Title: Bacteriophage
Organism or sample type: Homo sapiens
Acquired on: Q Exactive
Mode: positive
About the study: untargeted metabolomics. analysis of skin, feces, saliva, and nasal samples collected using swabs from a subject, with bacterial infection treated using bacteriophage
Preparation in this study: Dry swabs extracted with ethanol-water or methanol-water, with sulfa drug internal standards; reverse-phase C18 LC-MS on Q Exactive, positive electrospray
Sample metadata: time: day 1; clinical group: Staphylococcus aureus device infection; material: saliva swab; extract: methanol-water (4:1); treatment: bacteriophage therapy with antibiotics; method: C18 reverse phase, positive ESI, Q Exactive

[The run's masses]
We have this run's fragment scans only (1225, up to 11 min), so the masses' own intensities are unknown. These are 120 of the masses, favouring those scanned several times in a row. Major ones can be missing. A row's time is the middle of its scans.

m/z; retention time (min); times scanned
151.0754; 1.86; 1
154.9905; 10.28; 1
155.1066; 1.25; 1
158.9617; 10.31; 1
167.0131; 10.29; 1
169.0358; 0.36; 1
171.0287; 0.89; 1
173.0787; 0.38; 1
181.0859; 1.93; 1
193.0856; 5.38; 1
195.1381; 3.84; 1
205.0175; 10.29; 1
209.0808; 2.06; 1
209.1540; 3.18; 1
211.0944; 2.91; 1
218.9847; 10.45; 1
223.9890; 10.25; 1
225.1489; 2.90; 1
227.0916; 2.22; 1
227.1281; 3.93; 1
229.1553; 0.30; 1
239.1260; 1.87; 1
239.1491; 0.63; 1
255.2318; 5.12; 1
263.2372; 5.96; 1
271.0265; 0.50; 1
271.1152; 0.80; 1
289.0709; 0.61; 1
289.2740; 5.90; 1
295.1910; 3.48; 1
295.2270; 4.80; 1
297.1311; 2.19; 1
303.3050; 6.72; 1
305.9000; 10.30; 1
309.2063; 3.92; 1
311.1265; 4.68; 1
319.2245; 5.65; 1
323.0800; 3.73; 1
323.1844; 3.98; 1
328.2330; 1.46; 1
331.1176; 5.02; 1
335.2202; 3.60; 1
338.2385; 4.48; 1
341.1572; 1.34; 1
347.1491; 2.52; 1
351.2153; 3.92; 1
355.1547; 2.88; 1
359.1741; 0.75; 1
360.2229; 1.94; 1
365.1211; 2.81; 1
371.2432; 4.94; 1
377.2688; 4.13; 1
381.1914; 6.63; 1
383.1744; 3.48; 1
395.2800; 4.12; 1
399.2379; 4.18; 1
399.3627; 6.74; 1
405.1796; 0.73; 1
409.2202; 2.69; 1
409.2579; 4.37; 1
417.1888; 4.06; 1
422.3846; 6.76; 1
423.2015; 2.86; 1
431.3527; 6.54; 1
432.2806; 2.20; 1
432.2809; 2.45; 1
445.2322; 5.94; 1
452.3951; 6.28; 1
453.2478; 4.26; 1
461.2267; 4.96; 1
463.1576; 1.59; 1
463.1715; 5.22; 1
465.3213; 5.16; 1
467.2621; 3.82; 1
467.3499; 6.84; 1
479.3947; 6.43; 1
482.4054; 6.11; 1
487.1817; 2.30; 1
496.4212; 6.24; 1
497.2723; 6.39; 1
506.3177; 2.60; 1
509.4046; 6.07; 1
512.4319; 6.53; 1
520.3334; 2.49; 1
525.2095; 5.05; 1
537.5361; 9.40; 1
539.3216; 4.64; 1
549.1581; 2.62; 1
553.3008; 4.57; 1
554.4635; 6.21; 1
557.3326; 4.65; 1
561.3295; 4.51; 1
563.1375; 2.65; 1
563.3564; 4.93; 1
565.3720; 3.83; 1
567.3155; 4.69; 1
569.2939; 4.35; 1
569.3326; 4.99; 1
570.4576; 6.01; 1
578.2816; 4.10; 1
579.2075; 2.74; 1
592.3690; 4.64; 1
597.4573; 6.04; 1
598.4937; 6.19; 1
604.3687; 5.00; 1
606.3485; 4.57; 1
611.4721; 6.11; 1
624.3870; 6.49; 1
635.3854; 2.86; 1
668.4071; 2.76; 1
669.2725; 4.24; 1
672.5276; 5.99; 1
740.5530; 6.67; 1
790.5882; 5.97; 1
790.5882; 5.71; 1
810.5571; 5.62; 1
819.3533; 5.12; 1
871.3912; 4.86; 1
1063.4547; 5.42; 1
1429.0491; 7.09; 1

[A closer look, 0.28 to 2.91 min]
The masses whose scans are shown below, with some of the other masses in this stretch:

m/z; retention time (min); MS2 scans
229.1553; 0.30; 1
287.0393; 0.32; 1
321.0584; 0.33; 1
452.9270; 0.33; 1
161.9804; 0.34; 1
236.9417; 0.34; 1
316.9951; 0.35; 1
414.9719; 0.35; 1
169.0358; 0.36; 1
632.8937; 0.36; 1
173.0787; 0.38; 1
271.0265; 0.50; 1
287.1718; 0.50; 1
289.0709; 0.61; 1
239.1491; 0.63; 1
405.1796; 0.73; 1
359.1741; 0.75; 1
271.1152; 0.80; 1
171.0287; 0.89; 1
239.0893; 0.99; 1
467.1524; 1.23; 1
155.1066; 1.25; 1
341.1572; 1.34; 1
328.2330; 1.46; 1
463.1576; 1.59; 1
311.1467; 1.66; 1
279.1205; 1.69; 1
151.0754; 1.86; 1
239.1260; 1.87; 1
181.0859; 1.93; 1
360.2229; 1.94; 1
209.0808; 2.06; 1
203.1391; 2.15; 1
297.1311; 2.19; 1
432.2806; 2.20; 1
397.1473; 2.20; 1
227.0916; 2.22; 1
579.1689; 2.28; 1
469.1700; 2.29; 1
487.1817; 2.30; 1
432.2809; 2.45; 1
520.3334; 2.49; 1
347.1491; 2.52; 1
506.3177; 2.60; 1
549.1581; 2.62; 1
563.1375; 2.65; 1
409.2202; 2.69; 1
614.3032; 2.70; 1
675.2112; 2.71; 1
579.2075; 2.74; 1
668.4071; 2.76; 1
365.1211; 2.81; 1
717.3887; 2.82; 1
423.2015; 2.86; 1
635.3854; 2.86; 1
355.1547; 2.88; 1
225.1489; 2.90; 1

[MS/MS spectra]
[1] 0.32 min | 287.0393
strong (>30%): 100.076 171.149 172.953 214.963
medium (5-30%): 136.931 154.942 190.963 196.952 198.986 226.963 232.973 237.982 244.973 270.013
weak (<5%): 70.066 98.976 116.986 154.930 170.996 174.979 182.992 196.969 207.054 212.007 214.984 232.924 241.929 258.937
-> Reads as inorganic or metal-containing ion. Estimated probability 0.65.

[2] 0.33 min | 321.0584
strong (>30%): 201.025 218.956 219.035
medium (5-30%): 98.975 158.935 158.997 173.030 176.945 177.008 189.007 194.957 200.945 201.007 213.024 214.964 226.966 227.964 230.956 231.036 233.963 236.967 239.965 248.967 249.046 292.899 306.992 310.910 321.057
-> Reads as inorganic or metal-containing ion. A better scan would help confirm this. Estimated probability 0.78.

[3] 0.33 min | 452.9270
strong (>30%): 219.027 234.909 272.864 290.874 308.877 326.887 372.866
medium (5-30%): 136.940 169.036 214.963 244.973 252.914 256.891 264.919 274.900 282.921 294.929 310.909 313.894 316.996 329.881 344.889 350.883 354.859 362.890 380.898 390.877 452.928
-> Reads as inorganic or metal-containing ion. Estimated probability 0.80.

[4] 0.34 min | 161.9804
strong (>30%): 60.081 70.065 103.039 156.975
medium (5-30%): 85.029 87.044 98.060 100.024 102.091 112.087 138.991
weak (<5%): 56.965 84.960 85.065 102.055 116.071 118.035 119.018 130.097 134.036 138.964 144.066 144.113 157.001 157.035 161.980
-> No formula scored well. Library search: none.

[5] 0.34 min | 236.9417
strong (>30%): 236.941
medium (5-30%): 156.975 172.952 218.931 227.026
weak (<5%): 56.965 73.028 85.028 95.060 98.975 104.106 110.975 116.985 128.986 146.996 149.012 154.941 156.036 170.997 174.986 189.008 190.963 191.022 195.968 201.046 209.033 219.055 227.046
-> Reads as inorganic or metal-containing ion. Estimated probability 0.80.

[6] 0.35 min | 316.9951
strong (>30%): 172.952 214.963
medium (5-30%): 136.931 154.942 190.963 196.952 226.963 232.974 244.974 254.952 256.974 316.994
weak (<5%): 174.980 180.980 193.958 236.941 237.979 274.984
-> Reads as inorganic or metal-containing ion. Estimated probability 0.80.

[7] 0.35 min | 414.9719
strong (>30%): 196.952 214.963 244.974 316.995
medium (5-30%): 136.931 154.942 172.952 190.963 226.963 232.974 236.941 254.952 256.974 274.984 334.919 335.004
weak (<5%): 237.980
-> Reads as inorganic or metal-containing ion. Estimated probability 0.80.

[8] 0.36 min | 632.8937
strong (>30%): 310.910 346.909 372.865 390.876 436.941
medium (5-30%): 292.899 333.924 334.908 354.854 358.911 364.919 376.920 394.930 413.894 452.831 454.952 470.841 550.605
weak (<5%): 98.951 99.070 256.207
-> Reads as inorganic or metal-containing ion. Estimated probability 0.80.

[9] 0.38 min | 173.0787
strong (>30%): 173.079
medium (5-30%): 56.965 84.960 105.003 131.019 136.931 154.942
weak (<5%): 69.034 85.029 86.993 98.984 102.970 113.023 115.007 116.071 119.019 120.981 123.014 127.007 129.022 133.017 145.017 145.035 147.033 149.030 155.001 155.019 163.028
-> Ion formula probably C6H14NaO4+. A better scan would help confirm this.

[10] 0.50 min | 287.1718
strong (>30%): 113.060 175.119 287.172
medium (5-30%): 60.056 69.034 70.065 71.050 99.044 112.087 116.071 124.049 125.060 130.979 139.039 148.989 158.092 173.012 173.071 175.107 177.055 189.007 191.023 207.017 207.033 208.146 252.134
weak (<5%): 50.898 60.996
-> C12H23N4O4+; most likely C12H22N4O4 as [M+H]+. No structure assigned. Estimated probability 0.91. Likely class: Carboxylic acids and derivatives.
Peak assignments: 287.172 = precursor | 252.134 = C12H18N3O3+ (loss of H2O + NH3) | 175.119 = C6H15N4O2+ | 173.071 = C10H9N2O+ | 158.092 = C6H12N3O2+ | 139.039 = C7H7O3+ | 125.060 = C7H9O2+ | 116.071 = C5H10NO2+ | 113.060 = C6H9O2+ | 112.087 = C5H10N3+ | 99.044 = C5H7O2+ | 71.050 = C4H7O+ | 70.065 = C4H8N+ | 69.034 = C4H5O+
Candidates for C12H22N4O4 [M+H]+, with the chance of each: CC(=O)CCCC(=O)NC(CCCNC(=N)N)C(=O)O (in silico), p=0.12 | not listed, p=0.88

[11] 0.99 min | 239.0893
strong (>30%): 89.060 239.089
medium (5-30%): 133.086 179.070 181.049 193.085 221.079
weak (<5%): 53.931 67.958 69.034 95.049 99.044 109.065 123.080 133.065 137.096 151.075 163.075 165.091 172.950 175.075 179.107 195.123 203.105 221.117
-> C10H16NaO5+; most likely C10H16O5 as [M+Na]+. No structure assigned. Estimated probability 0.91.
Peak assignments: 239.089 = precursor | 221.079 = C10H14NaO4+ (loss of H2O) | 179.070 = C10H11O3+ | 165.091 = C10H13O2+ | 151.075 = C9H11O2+ | 137.096 = C9H13O+ | 133.086 = C6H13O3+ | 133.065 = C9H9O+ | 123.080 = C8H11O+ | 109.065 = C7H9O+ | 95.049 = C6H7O+ | 89.060 = C4H9O2+

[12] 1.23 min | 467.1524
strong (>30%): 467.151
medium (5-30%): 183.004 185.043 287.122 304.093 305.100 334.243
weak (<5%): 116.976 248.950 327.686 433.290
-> Ion formula C20H28NaO11+; adduct and structure open. Estimated probability 0.92.
Peak assignments: 467.151 = precursor | 305.100 = C14H18NaO6+ | 304.093 = C14H17NaO6+• | 185.043 = C6H10NaO5+

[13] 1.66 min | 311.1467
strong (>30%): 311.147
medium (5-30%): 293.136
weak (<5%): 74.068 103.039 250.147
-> Ion formula C14H24NaO6+; adduct and structure open. Estimated probability 0.96.
Peak assignments: 311.147 = precursor | 293.136 = C14H22NaO5+ (loss of H2O) | 103.039 = C4H7O3+

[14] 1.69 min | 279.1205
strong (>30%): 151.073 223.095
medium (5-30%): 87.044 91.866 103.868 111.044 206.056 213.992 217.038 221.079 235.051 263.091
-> Ion formula C13H20NaO5+; adduct and structure open. This ion alone may not settle the call. Estimated probability 0.93.
Peak assignments: 223.095 = C10H16NaO4+ (loss of C3H4O) | 221.079 = C10H14NaO4+ (loss of C3H6O) | 151.073 = C7H12NaO2+ | 111.044 = C6H7O2+ | 87.044 = C4H7O2+

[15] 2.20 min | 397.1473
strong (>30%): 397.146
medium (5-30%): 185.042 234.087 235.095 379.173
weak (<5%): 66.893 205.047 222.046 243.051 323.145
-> C17H26NaO9+; most likely C17H26O9 as [M+Na]+. No structure assigned. Estimated probability 0.97.
Peak assignments: 397.146 = precursor | 243.051 = C10H11O7+ | 235.095 = C11H16NaO4+ | 234.087 = C11H15NaO4+• | 205.047 = C9H10NaO4+ | 185.042 = C6H10NaO5+

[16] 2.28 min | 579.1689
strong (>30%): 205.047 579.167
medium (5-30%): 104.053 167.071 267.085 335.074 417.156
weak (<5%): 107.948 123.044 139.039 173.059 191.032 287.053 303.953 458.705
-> C25H32NaO14+; most likely C25H32O14 as [M+Na]+. No structure assigned. Estimated probability 0.91.
Peak assignments: 579.167 = precursor | 417.156 = C22H25O8+ | 335.074 = C14H16NaO8+ | 287.053 = C13H12NaO6+ | 267.085 = C11H16NaO6+ | 205.047 = C9H10NaO4+ | 191.032 = C8H8NaO4+ | 173.059 = C11H9O2+ | 167.071 = C9H11O3+ | 139.039 = C7H7O3+ | 123.044 = C7H7O2+

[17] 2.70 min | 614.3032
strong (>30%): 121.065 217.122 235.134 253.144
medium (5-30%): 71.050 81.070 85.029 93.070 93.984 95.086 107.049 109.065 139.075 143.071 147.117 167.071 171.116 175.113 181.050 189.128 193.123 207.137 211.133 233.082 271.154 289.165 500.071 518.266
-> C26H48NO15+; most likely C26H44O15 as [M+NH4]+. No structure assigned. Estimated probability 0.96. Likely class: Fatty Acyls.
Peak assignments: 289.165 = C14H25O6+ | 271.154 = C14H23O5+ | 253.144 = C14H21O4+ | 235.134 = C14H19O3+ | 233.082 = C13H13O4+ | 217.122 = C14H17O2+ | 211.133 = C12H19O3+ | 207.137 = C13H19O2+ | 193.123 = C12H17O2+ | 189.128 = C13H17O+ | 181.050 = C9H9O4+ | 175.113 = C12H15O+ | 171.116 = C13H15+ | 167.071 = C9H11O3+ | 147.117 = C11H15+ | 143.071 = C7H11O3+ | 139.075 = C8H11O2+ | 121.065 = C8H9O+ | 109.065 = C7H9O+ | 107.049 = C7H7O+ | 95.086 = C7H11+ | 93.070 = C7H9+ | 85.029 = C4H5O2+ | 81.070 = C6H9+ | 71.050 = C4H7O+

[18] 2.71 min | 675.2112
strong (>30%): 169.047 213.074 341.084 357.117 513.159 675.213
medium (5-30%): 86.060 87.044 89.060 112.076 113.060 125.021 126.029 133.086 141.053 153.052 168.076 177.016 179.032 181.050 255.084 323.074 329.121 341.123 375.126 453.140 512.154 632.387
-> C27H40NaO18+; most likely C27H40O18 as [M+Na]+. No structure assigned. Estimated probability 0.96.
Peak assignments: 675.213 = precursor | 513.159 = C21H30NaO13+ | 453.140 = C21H25O11+ | 375.126 = C14H24NaO10+ | 341.123 = C16H21O8+ | 341.084 = C13H18NaO9+ | 329.121 = C13H22NaO8+ | 323.074 = C13H16NaO8+ | 255.084 = C10H16NaO6+ | 213.074 = C8H14NaO5+ | 181.050 = C9H9O4+ | 179.032 = C7H8NaO4+ | 177.016 = C7H6NaO4+ | 169.047 = C6H10NaO4+ | 153.052 = C6H10NaO3+ | 141.053 = C5H10NaO3+ | 133.086 = C6H13O3+ | 125.021 = C4H6NaO3+ | 113.060 = C6H9O2+ | 89.060 = C4H9O2+ | 87.044 = C4H7O2+

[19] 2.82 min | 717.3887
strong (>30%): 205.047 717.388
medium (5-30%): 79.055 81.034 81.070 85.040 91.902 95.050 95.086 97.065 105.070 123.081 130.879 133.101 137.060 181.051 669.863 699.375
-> By mass alone: 133.101 C10H13+, 123.081 C8H11O+, 105.070 C8H9+, 97.065 C6H9O+, 95.086 C7H11+, 95.050 C6H7O+, 85.040 C3H5N2O+, 81.070 C6H9+, 81.034 C5H5O+, 79.055 C6H7+. No formula scored well. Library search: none.

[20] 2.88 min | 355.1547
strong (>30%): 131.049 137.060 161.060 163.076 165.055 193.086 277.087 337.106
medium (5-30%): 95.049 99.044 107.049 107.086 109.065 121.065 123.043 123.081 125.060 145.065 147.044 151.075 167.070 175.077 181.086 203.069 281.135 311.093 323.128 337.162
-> Ion formula C21H23O5+; adduct and structure open. Estimated probability 0.98.
Peak assignments: 323.128 = C20H19O4+ (loss of CH4O) | 311.093 = C18H15O5+ (loss of C3H8) | 193.086 = C11H13O3+ | 181.086 = C10H13O3+ | 167.070 = C9H11O3+ | 165.055 = C9H9O3+ | 163.076 = C10H11O2+ | 161.060 = C10H9O2+ | 151.075 = C9H11O2+ | 147.044 = C9H7O2+ | 145.065 = C10H9O+ | 137.060 = C8H9O2+ | 131.049 = C9H7O+ | 125.060 = C7H9O2+ | 123.081 = C8H11O+ | 121.065 = C8H9O+ | 109.065 = C7H9O+ | 107.086 = C8H11+ | 107.049 = C7H7O+ | 99.044 = C5H7O2+ | 95.049 = C6H7O+

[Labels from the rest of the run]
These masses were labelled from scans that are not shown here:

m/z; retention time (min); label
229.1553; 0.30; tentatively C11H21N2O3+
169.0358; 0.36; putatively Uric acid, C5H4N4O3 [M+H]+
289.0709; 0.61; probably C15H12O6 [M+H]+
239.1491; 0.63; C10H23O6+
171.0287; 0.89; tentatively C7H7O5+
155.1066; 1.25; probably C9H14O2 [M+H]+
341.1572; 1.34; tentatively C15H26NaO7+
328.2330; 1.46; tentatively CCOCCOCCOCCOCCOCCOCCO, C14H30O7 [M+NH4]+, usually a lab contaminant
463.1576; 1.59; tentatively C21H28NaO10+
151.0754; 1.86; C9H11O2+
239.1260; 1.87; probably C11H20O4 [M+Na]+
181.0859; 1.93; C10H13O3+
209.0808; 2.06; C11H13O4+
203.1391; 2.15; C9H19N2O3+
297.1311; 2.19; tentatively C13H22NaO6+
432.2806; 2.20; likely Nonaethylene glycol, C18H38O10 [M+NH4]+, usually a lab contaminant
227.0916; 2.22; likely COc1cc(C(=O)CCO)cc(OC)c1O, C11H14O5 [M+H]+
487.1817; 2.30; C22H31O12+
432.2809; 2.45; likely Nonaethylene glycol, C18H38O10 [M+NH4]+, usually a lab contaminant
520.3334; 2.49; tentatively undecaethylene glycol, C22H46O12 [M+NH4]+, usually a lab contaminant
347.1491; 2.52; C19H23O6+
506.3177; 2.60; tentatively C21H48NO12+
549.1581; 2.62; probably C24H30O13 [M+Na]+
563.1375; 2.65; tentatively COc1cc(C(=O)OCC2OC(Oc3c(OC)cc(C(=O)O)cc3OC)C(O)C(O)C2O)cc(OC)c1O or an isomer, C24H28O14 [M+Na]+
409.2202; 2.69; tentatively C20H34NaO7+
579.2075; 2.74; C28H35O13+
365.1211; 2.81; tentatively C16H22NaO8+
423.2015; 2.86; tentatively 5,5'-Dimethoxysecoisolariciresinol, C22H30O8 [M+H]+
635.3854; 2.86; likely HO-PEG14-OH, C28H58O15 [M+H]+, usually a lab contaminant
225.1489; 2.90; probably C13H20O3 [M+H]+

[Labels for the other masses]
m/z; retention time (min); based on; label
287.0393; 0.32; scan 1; probably an inorganic or metal-containing ion
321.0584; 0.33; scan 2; probably an inorganic or metal-containing ion
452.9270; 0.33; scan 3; probably an inorganic or metal-containing ion
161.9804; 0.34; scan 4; not assigned
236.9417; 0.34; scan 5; probably an inorganic or metal-containing ion
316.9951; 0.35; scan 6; probably an inorganic or metal-containing ion
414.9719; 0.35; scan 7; probably an inorganic or metal-containing ion
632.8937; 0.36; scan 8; probably an inorganic or metal-containing ion
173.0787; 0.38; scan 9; tentatively C6H14NaO4+
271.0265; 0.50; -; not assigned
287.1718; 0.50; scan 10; probably C12H22N4O4 [M+H]+
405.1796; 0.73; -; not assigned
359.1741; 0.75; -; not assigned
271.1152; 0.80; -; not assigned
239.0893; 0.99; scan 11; probably C10H16O5 [M+Na]+
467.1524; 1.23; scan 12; C20H28NaO11+
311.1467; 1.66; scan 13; C14H24NaO6+
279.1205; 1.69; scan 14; probably C13H20NaO5+
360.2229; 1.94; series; likely an ethoxylated polymer, in a series 44.026 Da apart in neutral mass
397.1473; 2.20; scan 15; probably C17H26O9 [M+Na]+
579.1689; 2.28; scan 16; probably C25H32O14 [M+Na]+
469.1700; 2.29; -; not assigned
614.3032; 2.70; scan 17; probably C26H44O15 [M+NH4]+
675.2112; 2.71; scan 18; probably C27H40O18 [M+Na]+
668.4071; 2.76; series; likely an ethoxylated polymer, in a series 44.026 Da apart in neutral mass
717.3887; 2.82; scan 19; not assigned
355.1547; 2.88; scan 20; C21H23O5+